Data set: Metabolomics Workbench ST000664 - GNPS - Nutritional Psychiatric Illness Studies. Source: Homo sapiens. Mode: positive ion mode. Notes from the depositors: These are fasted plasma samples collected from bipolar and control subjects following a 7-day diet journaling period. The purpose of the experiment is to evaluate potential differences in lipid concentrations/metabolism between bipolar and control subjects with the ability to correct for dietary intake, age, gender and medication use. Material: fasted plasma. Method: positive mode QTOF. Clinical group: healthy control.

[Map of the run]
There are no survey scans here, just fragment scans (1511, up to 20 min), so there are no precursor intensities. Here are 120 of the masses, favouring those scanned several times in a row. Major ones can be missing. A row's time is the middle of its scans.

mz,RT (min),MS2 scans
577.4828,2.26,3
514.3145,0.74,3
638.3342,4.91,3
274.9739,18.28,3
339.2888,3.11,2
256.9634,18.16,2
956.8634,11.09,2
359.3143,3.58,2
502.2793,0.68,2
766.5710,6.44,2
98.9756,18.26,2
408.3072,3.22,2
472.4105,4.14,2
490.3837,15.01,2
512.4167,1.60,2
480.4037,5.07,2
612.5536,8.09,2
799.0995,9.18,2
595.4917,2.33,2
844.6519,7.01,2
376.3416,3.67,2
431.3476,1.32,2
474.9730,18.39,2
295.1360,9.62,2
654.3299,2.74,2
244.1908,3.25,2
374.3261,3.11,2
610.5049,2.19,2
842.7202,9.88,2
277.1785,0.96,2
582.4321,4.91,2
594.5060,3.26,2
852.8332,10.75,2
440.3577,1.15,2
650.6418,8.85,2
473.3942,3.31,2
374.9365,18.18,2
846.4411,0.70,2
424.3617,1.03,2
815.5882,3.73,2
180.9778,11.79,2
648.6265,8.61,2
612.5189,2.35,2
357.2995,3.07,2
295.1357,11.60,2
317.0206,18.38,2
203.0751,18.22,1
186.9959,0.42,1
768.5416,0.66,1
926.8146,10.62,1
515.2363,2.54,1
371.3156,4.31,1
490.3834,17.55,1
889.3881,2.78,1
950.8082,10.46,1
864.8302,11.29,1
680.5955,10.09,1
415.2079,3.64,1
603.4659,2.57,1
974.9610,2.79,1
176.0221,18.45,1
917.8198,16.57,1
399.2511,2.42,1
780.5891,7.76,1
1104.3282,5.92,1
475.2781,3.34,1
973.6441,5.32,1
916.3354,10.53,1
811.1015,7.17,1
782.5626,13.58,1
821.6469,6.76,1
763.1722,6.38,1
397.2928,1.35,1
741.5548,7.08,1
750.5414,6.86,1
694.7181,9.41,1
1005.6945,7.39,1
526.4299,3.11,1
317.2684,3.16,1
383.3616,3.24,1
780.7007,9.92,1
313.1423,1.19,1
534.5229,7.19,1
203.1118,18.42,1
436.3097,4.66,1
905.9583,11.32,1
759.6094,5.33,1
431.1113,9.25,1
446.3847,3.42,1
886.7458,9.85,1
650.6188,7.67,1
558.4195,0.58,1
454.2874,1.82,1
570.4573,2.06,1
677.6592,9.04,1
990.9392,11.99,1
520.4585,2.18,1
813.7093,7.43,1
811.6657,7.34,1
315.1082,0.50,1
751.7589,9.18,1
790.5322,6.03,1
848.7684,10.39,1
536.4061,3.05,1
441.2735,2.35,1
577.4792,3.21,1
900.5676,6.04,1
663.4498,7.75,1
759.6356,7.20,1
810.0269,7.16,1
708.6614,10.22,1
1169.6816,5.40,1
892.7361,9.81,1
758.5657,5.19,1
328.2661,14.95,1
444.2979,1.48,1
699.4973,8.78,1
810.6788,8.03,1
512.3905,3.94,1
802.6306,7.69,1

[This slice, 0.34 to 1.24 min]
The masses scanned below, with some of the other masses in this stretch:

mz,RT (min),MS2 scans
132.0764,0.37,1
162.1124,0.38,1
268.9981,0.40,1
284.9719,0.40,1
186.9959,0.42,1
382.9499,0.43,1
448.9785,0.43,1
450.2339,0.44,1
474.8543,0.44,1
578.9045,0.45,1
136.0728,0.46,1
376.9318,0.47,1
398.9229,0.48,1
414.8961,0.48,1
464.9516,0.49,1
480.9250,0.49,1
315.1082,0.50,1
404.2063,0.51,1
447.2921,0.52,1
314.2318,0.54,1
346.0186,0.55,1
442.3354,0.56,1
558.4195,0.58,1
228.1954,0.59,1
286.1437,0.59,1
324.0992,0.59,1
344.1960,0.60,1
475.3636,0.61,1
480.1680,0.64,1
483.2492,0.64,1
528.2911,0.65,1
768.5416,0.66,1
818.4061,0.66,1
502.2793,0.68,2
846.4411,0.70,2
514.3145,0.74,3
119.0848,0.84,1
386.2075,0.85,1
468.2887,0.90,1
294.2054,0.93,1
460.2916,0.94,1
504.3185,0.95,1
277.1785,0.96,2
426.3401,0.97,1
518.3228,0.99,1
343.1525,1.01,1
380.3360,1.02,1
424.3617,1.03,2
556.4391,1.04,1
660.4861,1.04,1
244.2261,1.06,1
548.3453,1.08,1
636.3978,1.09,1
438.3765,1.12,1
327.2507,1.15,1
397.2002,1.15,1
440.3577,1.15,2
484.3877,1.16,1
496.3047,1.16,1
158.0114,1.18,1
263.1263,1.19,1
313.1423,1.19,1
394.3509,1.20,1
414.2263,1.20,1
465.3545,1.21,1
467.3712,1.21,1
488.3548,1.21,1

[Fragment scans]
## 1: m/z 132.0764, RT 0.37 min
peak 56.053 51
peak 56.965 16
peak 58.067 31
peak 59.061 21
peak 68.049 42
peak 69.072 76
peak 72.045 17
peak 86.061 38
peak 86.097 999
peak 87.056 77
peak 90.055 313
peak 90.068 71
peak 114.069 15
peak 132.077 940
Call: The ion is C4H10N3O2+.

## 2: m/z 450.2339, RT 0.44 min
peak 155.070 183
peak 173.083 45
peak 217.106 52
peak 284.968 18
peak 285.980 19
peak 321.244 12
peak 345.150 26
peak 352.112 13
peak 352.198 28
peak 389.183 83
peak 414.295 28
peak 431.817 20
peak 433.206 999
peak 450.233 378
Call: Likely 1,4,7,14,17,20-hexaoxacyclohexacosane-8,13,21,26-tetrone, O=C1CCCCC(=O)OCCOCCOC(=O)CCCCC(=O)OCCOCCO1 (C20H32O10, [M+NH4]+). Estimated probability 0.74.
Assigned peaks:
155.070 = C8H11O3+
389.183 = C18H29O9+ (loss of C2H7NO)
433.206 = C20H33O10+ (loss of NH3)
450.233 = precursor
Ranked candidates for C20H32O10 [M+NH4]+:
0.74 1,4,7,14,17,20-hexaoxacyclohexacosane-8,13,21,26-tetrone, O=C1CCCCC(=O)OCCOCCOC(=O)CCCCC(=O)OCCOCCO1
0.26 none of these

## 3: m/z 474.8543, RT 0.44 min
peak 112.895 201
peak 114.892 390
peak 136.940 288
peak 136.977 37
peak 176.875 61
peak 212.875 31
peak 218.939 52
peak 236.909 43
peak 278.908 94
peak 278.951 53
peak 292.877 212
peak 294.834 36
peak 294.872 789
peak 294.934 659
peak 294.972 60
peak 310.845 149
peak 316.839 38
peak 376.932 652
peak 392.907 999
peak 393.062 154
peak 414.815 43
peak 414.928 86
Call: Reads as inorganic or metal-containing ion. Estimated probability 0.80.

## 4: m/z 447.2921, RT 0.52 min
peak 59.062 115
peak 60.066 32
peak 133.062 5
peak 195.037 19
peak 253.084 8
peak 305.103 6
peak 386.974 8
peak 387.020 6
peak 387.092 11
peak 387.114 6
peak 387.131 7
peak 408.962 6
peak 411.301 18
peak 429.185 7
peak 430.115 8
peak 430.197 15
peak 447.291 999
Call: The ion is C21H44NaO8+. This ion alone may not settle the call.

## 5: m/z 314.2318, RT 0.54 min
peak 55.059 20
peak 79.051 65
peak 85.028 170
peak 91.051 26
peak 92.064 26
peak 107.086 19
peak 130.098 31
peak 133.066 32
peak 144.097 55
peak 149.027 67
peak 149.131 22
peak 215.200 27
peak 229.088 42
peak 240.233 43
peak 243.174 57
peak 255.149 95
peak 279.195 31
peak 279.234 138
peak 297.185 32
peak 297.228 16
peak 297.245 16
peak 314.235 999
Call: Tentative composition C17H32NO4+. A better scan would help confirm this.

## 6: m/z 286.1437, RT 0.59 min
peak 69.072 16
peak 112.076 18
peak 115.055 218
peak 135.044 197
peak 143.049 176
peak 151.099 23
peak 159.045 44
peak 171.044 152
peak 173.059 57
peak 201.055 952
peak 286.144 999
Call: [M+H]+ of Piperine (C17H19NO3); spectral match. O=C(C=CC=Cc1ccc2c(c1)OCO2)N1CCCCC1.
Assigned peaks:
115.055 = C9H7+ (loss of C8H13NO3)
135.044 = C8H7O2+ (loss of C9H13NO)
143.049 = C10H7O+ (loss of C7H13NO2)
159.045 = C10H7O2+ (loss of C7H13NO)
171.044 = C11H7O2+ (loss of C6H13NO)
201.055 = C12H9O3+ from *C(=O)C=CC=Cc1ccc2c(c1)OCO2
286.144 = precursor

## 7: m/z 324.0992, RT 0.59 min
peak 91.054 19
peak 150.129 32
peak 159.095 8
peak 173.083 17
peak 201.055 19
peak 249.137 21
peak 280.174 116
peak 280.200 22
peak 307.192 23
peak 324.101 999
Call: Elutes with scan 6, and the two masses fit one molecule, C17H19NO3, as [M+H]+ there and [M+K]+ here. The ion is then C17H19KNO3+.

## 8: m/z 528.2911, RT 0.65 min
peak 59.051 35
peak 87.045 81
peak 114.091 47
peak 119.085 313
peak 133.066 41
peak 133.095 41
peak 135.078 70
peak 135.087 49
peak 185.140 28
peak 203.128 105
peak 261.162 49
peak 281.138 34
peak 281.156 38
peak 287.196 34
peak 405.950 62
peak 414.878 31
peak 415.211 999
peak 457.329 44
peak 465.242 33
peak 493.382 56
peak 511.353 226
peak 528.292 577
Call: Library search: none. No confident formula. Low-mass fragments fit 119.085 C9H11+, 87.045 C4H7O2+.

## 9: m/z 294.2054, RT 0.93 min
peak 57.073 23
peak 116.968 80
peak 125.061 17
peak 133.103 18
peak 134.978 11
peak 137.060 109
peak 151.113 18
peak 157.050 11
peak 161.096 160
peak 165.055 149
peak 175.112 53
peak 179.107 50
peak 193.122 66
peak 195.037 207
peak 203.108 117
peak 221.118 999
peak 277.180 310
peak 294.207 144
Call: The ion is C17H28NO3+. Estimated probability 1.00.
Assigned peaks:
137.060 = C8H9O2+ (loss of C9H19NO)
161.096 = C11H13O+ (loss of C6H15NO2)
165.055 = C9H9O3+ (loss of C8H19N)
175.112 = C12H15O+ (loss of C5H13NO2)
179.107 = C11H15O2+ (loss of C6H13NO)
193.122 = C12H17O2+ (loss of C5H11NO)
221.118 = C13H17O3+ (loss of C4H11N)
277.180 = C17H25O3+ (loss of NH3)
294.207 = precursor

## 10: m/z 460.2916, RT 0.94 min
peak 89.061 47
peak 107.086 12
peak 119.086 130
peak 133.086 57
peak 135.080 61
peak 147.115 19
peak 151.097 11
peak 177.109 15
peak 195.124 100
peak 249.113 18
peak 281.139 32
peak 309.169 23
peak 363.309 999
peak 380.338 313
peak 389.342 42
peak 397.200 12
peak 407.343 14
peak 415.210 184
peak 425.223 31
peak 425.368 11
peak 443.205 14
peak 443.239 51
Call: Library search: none. No confident formula. Precursor loses SO3 to 380.338. Low-mass fragments fit 119.086 C9H11+.

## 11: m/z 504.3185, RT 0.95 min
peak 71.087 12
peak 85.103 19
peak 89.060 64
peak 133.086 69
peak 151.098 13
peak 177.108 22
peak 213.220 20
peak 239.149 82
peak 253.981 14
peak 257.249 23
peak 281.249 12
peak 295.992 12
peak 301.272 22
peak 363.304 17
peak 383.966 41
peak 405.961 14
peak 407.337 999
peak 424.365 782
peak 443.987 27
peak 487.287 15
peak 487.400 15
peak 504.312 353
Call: Tentatively C12-alkyl-5-ethoxy-sulfate, CCCCCCCCCCCCOCCOCCOCCOCCOCCOS(=O)(=O)O or a related isomer (C22H46O9S, [M+NH4]+). Estimated probability 0.60.
Assigned peaks:
89.060 = C4H9O2+
133.086 = C6H13O3+
239.149 = C10H23O6+
407.337 = C22H47O6+ (loss of H3NO3S)

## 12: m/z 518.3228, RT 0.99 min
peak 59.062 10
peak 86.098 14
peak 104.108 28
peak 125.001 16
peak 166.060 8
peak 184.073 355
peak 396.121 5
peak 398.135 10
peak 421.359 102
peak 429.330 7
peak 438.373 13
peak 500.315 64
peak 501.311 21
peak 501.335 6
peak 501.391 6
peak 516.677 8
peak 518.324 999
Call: LPC 18:3, C26H48NO7P, [M+H]+; lysophosphatidylcholine by its class-specific fragments.
Assigned peaks:
104.108 = C5H14NO+
125.001 = C2H6O4P+
184.073 = C5H15NO4P+
500.315 = C26H47NO6P+ (loss of H2O)
518.324 = precursor

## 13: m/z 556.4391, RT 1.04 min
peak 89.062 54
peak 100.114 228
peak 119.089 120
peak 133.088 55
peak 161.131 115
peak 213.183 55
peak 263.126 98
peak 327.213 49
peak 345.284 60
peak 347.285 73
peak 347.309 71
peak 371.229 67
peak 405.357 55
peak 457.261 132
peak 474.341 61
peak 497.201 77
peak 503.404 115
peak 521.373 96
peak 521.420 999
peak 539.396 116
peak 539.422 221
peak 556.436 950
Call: Tentative composition C28H62NO9+. This spectrum alone may not be enough to confirm it.

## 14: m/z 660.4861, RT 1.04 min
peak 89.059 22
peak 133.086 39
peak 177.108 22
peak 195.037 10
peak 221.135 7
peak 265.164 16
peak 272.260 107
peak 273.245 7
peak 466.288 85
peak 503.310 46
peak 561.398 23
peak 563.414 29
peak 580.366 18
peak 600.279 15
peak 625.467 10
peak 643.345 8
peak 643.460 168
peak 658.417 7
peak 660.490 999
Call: Tentative composition C32H70NO12+. This spectrum alone may not be enough to confirm it. Estimated probability 0.53.
Assigned peaks:
89.059 = C4H9O2+
133.086 = C6H13O3+
265.164 = C12H25O6+
272.260 = C16H34NO2+
503.310 = C22H47O12+ (loss of C10H23N)
561.398 = C30H57O9+
563.414 = C30H59O9+
643.460 = C32H67O12+ (loss of NH3)
660.490 = precursor

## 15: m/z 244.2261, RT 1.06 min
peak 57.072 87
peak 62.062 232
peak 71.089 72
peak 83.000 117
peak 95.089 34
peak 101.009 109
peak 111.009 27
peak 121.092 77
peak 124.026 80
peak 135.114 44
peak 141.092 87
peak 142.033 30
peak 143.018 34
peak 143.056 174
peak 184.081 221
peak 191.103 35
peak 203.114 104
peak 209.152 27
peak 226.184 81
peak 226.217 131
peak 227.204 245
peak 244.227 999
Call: The ion is C14H30NO2+.

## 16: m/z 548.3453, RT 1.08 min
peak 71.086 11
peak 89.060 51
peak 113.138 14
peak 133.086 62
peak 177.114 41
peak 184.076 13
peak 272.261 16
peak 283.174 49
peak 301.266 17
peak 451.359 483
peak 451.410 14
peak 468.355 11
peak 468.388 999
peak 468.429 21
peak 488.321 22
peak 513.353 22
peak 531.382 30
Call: Tentative composition C24H54NO10S+.

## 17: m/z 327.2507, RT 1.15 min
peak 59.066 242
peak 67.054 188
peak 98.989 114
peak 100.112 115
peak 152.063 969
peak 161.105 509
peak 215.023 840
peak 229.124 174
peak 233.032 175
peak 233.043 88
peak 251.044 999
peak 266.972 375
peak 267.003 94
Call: Tentative composition C19H35O4+. This spectrum alone may not be enough to confirm it.

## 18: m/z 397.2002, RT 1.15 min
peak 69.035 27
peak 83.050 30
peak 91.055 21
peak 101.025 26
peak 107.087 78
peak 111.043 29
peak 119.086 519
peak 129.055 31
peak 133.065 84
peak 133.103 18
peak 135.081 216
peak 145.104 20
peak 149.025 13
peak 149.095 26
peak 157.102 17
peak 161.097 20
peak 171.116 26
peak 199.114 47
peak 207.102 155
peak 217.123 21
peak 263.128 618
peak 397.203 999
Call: Tentative composition C24H29O5+. Estimated probability 0.58.
Assigned peaks:
83.050 = C5H7O+
101.025 = C4H5O3+
111.043 = C6H7O2+
119.086 = C9H11+
129.055 = C6H9O3+
133.065 = C9H9O+
135.081 = C9H11O+
171.116 = C13H15+
207.102 = C12H15O3+ (loss of C12H14O2)
263.128 = C15H19O4+ (loss of C9H10O)
397.203 = precursor
Ranked candidates for C24H30O6 [M+H-H2O]+:
0.10 Dimethyldibenzylidene sorbitol, Cc1ccc(C2OC3COC(c4ccc(C)c(C)c4)OC3C(C(O)CO)O2)cc1C
0.03 Cc1cc(C)cc(C2OC3COC(c4cc(C)cc(C)c4)OC3C(C(O)CO)O2)c1
0.87 none of these

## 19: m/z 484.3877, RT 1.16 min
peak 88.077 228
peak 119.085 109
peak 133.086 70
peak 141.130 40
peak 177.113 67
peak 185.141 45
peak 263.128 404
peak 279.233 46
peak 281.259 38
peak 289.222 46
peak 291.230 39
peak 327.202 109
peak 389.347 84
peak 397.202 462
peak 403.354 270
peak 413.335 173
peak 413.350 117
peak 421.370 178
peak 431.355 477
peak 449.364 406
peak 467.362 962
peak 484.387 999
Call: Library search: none. No confident formula. Precursor loses NH3 to 467.362. Low-mass fragments fit 88.077 C4H10NO+.

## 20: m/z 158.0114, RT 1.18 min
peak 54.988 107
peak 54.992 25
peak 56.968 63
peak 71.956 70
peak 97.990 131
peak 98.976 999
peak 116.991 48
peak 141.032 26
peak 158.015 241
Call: Reads as inorganic or metal-containing ion. Estimated probability 0.80.

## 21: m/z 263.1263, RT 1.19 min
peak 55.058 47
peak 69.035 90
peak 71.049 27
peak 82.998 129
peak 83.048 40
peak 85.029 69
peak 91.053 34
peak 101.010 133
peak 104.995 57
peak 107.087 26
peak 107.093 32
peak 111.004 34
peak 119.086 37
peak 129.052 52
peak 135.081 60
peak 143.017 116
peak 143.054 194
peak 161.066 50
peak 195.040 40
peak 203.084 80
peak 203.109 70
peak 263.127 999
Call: Tentative composition C15H19O4+. A better scan would help confirm this.

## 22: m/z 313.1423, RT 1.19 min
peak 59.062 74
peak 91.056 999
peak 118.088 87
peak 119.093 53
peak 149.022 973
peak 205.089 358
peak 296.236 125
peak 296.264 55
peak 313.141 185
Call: The ion is C19H21O4+. A better scan would help confirm this.

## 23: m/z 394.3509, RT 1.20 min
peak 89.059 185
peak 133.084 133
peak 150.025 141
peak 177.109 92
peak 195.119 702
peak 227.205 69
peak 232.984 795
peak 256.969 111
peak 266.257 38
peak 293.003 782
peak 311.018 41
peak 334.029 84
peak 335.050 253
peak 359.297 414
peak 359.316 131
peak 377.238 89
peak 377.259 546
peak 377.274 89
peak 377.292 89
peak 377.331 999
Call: Tentative composition C21H48NO5+. This spectrum alone may not be enough to confirm it. Much of the strong signal is not assigned to this ion.

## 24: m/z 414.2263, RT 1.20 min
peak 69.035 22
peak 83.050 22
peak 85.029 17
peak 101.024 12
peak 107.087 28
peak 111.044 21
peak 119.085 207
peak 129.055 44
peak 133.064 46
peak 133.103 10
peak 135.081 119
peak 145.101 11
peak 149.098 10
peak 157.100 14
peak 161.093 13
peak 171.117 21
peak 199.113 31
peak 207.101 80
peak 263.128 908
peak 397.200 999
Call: Ion C24H32NO5+, likely [M+NH4]+ of C24H28O5; structure open. Estimated probability 0.86.
Assigned peaks:
119.085 = C9H11+
129.055 = C6H9O3+
133.064 = C9H9O+
135.081 = C9H11O+
207.101 = C12H15O3+
263.128 = C15H19O4+ (loss of C9H13NO)
397.200 = C24H29O5+ (loss of NH3)

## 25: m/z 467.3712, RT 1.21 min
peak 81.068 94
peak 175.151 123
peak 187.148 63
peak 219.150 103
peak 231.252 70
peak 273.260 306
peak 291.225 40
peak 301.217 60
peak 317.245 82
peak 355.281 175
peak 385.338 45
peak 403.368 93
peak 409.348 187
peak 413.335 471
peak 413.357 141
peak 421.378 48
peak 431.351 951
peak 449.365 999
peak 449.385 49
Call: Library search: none. No confident formula. Precursor loses H2O to 449.365, 2 H2O to 431.351.

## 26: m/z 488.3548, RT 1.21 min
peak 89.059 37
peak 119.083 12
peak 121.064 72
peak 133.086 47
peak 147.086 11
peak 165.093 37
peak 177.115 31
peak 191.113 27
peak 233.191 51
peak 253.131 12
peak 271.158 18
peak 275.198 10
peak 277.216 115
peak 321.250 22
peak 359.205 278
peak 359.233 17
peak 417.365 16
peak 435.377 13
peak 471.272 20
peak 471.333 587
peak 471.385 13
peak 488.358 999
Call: Likely CC(C)(C)CC(C)(C)c1ccc(OCCOCCOCCOCCOCCOCCO)cc1 (C26H46O7, [M+NH4]+). Estimated probability 0.77.
Assigned peaks:
121.064 = C8H9O+
233.191 = C16H25O+ from *CCOc1ccc(C(C)(C)CC(C)(C)C)cc1
359.205 = C18H31O7+ from *c1ccc(OCCOCCOCCOCCOCCOCCO)cc1
471.333 = C26H47O7+ (loss of NH3)
488.358 = precursor
Ranked candidates for C26H46O7 [M+NH4]+:
0.77 CC(C)(C)CC(C)(C)c1ccc(OCCOCCOCCOCCOCCOCCO)cc1
0.23 none of these

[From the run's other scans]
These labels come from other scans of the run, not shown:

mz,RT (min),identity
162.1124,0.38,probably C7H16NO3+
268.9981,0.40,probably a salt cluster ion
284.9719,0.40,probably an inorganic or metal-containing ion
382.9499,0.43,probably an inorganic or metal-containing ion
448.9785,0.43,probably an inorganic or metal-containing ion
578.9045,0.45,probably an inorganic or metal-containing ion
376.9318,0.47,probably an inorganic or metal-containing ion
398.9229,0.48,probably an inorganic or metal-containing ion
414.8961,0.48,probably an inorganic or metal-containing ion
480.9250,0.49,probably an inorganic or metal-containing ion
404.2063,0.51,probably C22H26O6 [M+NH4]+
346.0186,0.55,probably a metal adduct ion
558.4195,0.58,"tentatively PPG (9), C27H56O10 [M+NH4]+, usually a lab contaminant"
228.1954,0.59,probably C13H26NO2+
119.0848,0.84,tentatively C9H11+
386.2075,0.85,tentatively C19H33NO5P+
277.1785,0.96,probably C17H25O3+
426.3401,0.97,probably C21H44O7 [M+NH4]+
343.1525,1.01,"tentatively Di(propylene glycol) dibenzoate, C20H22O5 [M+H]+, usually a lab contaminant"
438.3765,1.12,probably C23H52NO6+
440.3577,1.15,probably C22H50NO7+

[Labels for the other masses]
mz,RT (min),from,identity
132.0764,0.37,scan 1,probably C4H10N3O2+
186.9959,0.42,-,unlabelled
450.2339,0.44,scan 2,"likely 1,4,7,14,17,20-hexaoxacyclohexacosane-8,13,21,26-tetrone, C20H32O10 [M+NH4]+, usually a lab contaminant"
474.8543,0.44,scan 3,probably an inorganic or metal-containing ion
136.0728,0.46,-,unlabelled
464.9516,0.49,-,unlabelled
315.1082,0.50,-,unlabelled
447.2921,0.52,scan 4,probably C21H44NaO8+
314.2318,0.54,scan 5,tentatively C17H32NO4+
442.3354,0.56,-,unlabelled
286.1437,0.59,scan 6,"putatively Piperine, C17H19NO3 [M+H]+"
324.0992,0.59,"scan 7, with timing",probably [M+K]+ of the molecule that gives 286.1437 (putatively Piperine)
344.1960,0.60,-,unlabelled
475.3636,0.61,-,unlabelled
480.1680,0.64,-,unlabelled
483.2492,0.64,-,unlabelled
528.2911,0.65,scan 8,unlabelled
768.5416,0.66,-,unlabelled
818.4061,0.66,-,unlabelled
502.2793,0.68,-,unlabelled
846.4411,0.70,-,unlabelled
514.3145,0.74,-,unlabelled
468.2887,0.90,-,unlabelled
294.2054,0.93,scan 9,C17H28NO3+
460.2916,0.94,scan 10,unlabelled
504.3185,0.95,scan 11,"tentatively C12-alkyl-5-ethoxy-sulfate or an isomer, C22H46O9S [M+NH4]+, usually a lab contaminant"
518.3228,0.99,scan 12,"LPC 18:3, C26H48NO7P [M+H]+"
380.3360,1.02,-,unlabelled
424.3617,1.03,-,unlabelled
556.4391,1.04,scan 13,"tentatively C28H62NO9+, in a PEG-type series, so probably a contaminant"
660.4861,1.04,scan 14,tentatively C32H70NO12+
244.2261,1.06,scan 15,probably C14H30NO2+
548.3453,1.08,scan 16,tentatively C24H54NO10S+
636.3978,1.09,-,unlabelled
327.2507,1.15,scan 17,tentatively C19H35O4+
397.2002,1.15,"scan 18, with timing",probably [M+H]+ of the molecule that gives 414.2263 (C24H28O5)
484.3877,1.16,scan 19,unlabelled
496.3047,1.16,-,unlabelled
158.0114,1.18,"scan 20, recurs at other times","probably an inorganic or metal-containing ion (perhaps background, or a peak's tail)"
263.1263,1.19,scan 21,tentatively C15H19O4+
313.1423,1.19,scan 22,probably C19H21O4+
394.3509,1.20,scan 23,tentatively C21H48NO5+ (the spectrum may be mixed)
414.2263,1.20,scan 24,probably C24H28O5 [M+NH4]+
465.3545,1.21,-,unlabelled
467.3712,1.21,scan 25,unlabelled
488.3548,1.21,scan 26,"likely CC(C)(C)CC(C)(C)c1ccc(OCCOCCOCCOCCOCCOCCO)cc1, C26H46O7 [M+NH4]+, usually a lab contaminant"

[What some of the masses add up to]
- At 0.59 min, 2 masses probably come from one molecule, putatively Piperine (C17H19NO3): 286.1437 [M+H]+ and 324.0992 [M+K]+.
- At 1.20 min, 2 masses probably come from one molecule, C24H28O5: 414.2263 [M+NH4]+ and 397.2002 [M+H]+.